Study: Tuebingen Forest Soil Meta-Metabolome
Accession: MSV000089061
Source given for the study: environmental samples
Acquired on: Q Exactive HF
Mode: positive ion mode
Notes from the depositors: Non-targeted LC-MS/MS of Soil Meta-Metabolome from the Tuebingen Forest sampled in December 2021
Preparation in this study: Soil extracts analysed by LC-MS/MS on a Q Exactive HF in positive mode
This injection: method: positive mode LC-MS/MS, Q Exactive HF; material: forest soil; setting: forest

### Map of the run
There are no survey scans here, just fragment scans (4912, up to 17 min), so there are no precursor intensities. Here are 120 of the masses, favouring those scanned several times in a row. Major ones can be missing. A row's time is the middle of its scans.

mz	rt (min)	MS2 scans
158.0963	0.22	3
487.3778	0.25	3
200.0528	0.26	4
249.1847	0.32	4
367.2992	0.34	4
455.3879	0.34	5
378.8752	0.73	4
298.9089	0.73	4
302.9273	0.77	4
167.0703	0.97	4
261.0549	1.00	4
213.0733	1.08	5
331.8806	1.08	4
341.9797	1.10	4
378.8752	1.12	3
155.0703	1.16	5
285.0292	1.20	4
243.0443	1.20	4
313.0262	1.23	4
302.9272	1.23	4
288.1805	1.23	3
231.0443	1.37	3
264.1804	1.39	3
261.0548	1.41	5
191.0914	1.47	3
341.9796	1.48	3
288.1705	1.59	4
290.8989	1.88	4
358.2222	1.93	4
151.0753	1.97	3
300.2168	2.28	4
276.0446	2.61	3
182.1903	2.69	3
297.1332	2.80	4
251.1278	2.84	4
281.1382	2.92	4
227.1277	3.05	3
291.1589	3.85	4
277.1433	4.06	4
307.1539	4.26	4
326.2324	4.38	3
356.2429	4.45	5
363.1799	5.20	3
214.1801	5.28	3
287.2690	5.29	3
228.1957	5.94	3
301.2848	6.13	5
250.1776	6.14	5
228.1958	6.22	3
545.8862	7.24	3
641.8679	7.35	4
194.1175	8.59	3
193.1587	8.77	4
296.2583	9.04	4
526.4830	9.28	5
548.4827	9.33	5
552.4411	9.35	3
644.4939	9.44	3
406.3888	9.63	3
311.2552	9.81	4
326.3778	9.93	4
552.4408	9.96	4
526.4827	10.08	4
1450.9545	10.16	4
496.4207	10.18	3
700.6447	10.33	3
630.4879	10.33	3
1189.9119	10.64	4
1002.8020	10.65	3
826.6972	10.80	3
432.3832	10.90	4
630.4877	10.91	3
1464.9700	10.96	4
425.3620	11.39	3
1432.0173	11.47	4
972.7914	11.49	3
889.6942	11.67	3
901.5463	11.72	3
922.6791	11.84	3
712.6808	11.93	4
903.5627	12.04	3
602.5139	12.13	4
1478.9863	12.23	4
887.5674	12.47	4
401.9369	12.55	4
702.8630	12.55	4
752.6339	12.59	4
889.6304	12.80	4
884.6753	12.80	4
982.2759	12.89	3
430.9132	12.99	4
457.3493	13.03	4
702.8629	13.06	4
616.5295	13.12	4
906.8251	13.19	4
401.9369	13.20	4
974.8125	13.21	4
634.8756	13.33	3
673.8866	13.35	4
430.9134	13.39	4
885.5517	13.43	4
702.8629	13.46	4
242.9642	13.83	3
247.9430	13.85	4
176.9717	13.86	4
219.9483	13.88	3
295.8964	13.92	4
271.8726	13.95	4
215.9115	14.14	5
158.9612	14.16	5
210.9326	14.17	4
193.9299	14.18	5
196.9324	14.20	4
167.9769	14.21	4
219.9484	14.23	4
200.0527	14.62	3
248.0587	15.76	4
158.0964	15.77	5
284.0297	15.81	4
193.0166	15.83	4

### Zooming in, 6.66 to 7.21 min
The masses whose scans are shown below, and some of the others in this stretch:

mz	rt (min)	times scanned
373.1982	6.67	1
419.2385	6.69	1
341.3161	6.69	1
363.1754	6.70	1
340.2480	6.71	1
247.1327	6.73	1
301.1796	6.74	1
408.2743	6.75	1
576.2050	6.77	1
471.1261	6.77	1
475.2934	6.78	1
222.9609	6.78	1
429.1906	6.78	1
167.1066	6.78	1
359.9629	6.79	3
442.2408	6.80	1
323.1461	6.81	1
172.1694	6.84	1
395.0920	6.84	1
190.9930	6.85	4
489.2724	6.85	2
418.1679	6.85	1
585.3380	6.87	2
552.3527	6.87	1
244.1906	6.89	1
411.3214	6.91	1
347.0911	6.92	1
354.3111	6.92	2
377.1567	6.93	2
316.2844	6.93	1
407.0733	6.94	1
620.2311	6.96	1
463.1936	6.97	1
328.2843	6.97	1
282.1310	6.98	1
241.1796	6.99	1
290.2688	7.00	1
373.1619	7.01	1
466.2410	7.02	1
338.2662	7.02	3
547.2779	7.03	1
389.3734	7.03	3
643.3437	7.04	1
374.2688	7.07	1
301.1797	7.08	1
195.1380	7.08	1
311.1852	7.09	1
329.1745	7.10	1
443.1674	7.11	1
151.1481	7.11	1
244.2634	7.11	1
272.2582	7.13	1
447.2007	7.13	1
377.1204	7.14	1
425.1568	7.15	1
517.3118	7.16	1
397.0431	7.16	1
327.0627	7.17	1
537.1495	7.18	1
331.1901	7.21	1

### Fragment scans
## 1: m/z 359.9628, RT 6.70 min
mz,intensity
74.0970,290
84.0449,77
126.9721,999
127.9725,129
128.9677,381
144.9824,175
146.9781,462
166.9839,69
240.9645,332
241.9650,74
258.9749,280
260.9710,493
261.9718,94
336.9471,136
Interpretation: Reads as inorganic or metal-containing ion. Estimated probability 0.80.

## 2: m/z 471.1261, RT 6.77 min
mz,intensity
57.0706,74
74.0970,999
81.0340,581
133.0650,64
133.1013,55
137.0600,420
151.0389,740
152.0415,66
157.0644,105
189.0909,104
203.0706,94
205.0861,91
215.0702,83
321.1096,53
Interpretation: Fragments with one fitting formula: 151.0389 C8H7O3+, 137.0600 C8H9O2+, 81.0340 C5H5O+, 74.0970 C4H12N+.

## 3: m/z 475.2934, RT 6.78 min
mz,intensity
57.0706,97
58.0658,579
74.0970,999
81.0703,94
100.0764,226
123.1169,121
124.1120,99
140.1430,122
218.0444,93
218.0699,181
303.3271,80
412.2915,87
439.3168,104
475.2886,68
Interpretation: Precursor loses HCl to 439.3168. Fragments with one fitting formula: 124.1120 C8H14N+, 123.1169 C9H15+, 81.0703 C6H9+, 74.0970 C4H12N+.

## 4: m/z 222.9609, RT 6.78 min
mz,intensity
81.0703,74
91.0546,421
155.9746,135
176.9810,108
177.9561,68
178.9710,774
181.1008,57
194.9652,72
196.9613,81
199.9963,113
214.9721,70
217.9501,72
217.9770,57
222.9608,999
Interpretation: Precursor loses CO2 to 178.9710.

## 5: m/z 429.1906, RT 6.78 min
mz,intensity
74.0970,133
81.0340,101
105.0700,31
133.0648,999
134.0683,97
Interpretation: Tentative composition C24H29O7+. Estimated probability 0.88.

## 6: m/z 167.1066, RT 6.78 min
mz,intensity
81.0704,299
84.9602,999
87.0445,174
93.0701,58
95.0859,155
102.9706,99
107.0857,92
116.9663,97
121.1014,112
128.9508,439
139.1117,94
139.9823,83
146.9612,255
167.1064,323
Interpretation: Likely formula C10H14O2 ([M+H]+, ion C10H15O2+). Some main peaks are unassigned, so the spectrum may be mixed.

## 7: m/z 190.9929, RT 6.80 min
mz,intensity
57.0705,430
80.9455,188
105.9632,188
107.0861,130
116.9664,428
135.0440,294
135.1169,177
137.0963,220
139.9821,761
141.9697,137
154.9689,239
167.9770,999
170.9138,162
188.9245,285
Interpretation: Reads as inorganic or metal-containing ion. This scan alone may not settle the call. Estimated probability 0.78.

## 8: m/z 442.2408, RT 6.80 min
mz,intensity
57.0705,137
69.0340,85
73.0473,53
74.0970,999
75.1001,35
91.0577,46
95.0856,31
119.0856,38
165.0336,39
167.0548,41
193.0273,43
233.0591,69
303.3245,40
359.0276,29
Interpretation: Fragments with one fitting formula: 74.0970 C4H12N+, 69.0340 C4H5O+.

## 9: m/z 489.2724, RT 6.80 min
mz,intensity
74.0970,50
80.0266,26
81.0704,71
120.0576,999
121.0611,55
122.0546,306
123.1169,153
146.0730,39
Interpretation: Fragments with one fitting formula: 123.1169 C9H15+, 81.0704 C6H9+, 74.0970 C4H12N+.

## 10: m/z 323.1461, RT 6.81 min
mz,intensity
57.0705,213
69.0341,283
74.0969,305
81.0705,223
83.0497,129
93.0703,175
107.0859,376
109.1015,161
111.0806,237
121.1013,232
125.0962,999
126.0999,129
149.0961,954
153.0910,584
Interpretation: Tentative composition C15H24NaO6+. This spectrum alone may not be enough to confirm it. Estimated probability 0.60.

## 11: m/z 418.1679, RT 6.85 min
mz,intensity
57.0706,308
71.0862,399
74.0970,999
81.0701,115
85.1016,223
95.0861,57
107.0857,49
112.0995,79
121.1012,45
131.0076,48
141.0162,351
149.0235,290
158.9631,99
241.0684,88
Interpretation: Fragments with one fitting formula: 95.0861 C7H11+, 85.1016 C6H13+, 81.0701 C6H9+, 74.0970 C4H12N+.

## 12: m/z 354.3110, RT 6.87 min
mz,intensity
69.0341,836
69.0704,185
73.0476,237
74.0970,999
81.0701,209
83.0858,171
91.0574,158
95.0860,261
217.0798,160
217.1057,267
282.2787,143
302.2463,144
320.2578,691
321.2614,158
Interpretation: Fragments with one fitting formula: 95.0860 C7H11+, 81.0701 C6H9+, 74.0970 C4H12N+, 69.0704 C5H9+, 69.0341 C4H5O+.

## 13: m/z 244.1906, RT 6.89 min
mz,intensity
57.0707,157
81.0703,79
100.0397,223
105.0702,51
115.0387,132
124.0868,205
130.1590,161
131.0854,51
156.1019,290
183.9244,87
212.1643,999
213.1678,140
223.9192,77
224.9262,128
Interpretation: Precursor loses CH4O to 212.1643. Likely formula C13H25NO3 ([M+H]+, ion C13H26NO3+). Estimated probability 0.89. Class: Fatty Acyls.

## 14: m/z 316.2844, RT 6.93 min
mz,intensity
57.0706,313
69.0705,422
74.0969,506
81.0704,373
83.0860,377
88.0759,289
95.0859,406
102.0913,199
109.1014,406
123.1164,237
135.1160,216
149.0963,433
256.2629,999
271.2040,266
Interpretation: Precursor loses C2H4O2 to 256.2629. Tentative composition C18H38NO3+. Estimated probability 0.85.

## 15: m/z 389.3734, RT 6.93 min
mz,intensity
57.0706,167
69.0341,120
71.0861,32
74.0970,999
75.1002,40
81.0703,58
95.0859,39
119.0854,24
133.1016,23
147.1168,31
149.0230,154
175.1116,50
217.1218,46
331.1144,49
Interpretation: Fragments with one fitting formula: 81.0703 C6H9+, 74.0970 C4H12N+, 69.0341 C4H5O+. Tentative formulas, best first: C22H49N2O3+ 0.47.

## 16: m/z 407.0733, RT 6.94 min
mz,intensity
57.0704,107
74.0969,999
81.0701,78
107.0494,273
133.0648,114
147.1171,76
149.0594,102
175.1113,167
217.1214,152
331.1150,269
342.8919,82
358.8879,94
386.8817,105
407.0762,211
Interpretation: Fragments with one fitting formula: 147.1171 C11H15+, 107.0494 C7H7O+, 81.0701 C6H9+, 74.0969 C4H12N+, 57.0704 C4H9+.

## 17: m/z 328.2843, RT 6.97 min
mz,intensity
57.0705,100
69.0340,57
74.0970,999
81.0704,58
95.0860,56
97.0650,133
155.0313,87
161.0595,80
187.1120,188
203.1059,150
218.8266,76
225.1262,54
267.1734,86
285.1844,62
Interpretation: Ion formula C19H38NO3+; adduct and structure open. Estimated probability 0.98.

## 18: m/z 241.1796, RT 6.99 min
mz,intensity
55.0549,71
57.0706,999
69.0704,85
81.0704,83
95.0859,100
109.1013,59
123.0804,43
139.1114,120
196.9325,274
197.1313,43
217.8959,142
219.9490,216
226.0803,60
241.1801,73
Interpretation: Ion formula C14H25O3+; adduct and structure open. Estimated probability 0.96.

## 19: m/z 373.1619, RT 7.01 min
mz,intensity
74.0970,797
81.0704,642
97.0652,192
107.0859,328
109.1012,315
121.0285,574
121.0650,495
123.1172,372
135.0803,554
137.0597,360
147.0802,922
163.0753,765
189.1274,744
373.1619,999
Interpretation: Tentative composition C19H26NaO6+. Another ion of the same compound would help confirm this. Estimated probability 0.86.

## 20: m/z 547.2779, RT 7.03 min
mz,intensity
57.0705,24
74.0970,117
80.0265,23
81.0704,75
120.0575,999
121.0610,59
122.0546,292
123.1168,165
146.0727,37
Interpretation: Fragments with one fitting formula: 123.1168 C9H15+, 81.0704 C6H9+, 74.0970 C4H12N+. Tentative formulas, best first: C25H44N2O9P+ 0.34.

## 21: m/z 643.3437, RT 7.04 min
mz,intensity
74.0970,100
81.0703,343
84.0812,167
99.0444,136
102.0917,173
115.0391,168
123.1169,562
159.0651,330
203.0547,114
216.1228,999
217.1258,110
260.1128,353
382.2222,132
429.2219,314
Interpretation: Fragments with one fitting formula: 123.1169 C9H15+, 115.0391 C5H7O3+, 102.0917 C5H12NO+, 84.0812 C5H10N+, 81.0703 C6H9+.

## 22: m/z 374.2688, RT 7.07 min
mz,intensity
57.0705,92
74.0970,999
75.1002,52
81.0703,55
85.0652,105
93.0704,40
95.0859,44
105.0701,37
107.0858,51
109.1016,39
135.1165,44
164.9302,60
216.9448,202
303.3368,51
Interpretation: Ion formula C23H36NO3+; adduct and structure open. Estimated probability 1.00.

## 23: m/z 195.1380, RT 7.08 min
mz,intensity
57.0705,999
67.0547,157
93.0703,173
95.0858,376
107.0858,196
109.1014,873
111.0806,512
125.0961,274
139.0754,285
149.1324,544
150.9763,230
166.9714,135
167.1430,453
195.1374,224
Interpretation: Ion formula C12H19O2+; adduct and structure open. Estimated probability 1.00.

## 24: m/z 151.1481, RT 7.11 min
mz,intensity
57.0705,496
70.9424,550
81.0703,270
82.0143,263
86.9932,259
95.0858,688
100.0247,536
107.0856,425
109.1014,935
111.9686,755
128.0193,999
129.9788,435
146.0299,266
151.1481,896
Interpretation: Precursor loses C3H6 to 109.1014, C4H8 to 95.0858. Tentative composition C11H19+. Some main peaks are unassigned, so the spectrum may be mixed.

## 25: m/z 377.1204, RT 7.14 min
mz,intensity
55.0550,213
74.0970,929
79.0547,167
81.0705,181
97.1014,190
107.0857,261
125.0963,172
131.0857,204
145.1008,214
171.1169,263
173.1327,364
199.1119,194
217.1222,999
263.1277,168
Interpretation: Fragments with one fitting formula: 173.1327 C13H17+, 171.1169 C13H15+, 131.0857 C10H11+, 107.0857 C8H11+, 74.0970 C4H12N+.

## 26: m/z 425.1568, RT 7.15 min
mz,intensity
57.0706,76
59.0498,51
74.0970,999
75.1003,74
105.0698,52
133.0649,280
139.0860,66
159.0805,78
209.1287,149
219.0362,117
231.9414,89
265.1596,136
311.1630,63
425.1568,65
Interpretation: Fragments with one fitting formula: 159.0805 C11H11O+, 105.0698 C8H9+, 74.0970 C4H12N+.

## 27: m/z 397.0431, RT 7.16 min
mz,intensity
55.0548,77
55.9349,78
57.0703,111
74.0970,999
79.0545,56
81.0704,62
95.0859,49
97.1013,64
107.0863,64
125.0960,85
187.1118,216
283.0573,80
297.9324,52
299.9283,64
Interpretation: Fragments with one fitting formula: 125.0960 C8H13O+, 97.1013 C7H13+, 74.0970 C4H12N+, 57.0703 C4H9+, 55.0548 C4H7+.

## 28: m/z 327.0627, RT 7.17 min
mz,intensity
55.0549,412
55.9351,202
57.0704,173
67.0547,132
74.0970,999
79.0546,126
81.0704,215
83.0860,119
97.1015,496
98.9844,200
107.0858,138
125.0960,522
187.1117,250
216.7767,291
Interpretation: Fragments with one fitting formula: 125.0960 C8H13O+, 97.1015 C7H13+, 81.0704 C6H9+, 74.0970 C4H12N+, 57.0704 C4H9+.

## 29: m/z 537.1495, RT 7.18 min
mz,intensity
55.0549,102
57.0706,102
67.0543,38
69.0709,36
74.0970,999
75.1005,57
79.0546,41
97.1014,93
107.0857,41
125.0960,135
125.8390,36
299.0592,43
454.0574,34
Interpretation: Fragments with one fitting formula: 125.0960 C8H13O+, 97.1014 C7H13+, 74.0970 C4H12N+. Tentative formulas, best first: C27H25N2O10+ 0.16.

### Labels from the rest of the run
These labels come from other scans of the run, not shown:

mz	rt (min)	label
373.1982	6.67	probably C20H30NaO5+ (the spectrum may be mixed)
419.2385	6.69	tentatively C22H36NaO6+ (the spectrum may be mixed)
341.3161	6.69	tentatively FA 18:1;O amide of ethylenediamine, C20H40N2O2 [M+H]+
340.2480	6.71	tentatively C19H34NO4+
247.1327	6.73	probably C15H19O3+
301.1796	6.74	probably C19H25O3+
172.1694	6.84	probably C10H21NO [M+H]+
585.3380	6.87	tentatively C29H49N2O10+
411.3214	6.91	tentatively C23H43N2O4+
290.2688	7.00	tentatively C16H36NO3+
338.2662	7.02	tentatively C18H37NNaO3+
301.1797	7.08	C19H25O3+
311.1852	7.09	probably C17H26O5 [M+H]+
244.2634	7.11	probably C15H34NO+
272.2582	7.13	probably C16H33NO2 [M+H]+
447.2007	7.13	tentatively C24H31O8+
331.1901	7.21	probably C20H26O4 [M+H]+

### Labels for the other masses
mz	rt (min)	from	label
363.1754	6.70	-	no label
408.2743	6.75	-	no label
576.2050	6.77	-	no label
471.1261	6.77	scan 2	no label
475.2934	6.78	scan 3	no label
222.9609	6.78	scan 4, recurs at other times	no label (perhaps background, or a peak's tail)
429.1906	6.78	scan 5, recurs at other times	tentatively C24H29O7+ (perhaps background, or a peak's tail)
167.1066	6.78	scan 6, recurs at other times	probably C10H14O2 [M+H]+ (the spectrum may be mixed) (perhaps background, or a peak's tail)
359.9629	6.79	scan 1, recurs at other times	probably an inorganic or metal-containing ion (perhaps background, or a peak's tail)
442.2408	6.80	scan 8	no label
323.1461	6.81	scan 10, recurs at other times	tentatively C15H24NaO6+ (perhaps background, or a peak's tail)
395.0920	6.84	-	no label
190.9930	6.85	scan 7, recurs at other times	probably an inorganic or metal-containing ion (perhaps background, or a peak's tail)
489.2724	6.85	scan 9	no label
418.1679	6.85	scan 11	no label
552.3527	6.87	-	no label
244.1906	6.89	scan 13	probably C13H25NO3 [M+H]+
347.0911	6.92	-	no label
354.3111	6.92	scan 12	no label
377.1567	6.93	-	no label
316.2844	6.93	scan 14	tentatively C18H38NO3+
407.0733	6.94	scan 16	no label
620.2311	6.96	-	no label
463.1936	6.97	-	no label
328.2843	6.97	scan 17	C19H38NO3+
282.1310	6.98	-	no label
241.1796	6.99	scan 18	C14H25O3+
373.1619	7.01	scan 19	tentatively C19H26NaO6+
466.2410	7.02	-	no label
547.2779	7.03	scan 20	no label
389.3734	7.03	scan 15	no label
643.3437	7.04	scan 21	no label
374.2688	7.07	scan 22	C23H36NO3+
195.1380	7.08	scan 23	C12H19O2+
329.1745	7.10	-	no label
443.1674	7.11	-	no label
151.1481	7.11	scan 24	tentatively C11H19+ (the spectrum may be mixed)
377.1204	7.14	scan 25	no label
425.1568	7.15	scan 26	no label
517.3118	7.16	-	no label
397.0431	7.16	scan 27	no label
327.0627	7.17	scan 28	no label
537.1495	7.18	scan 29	no label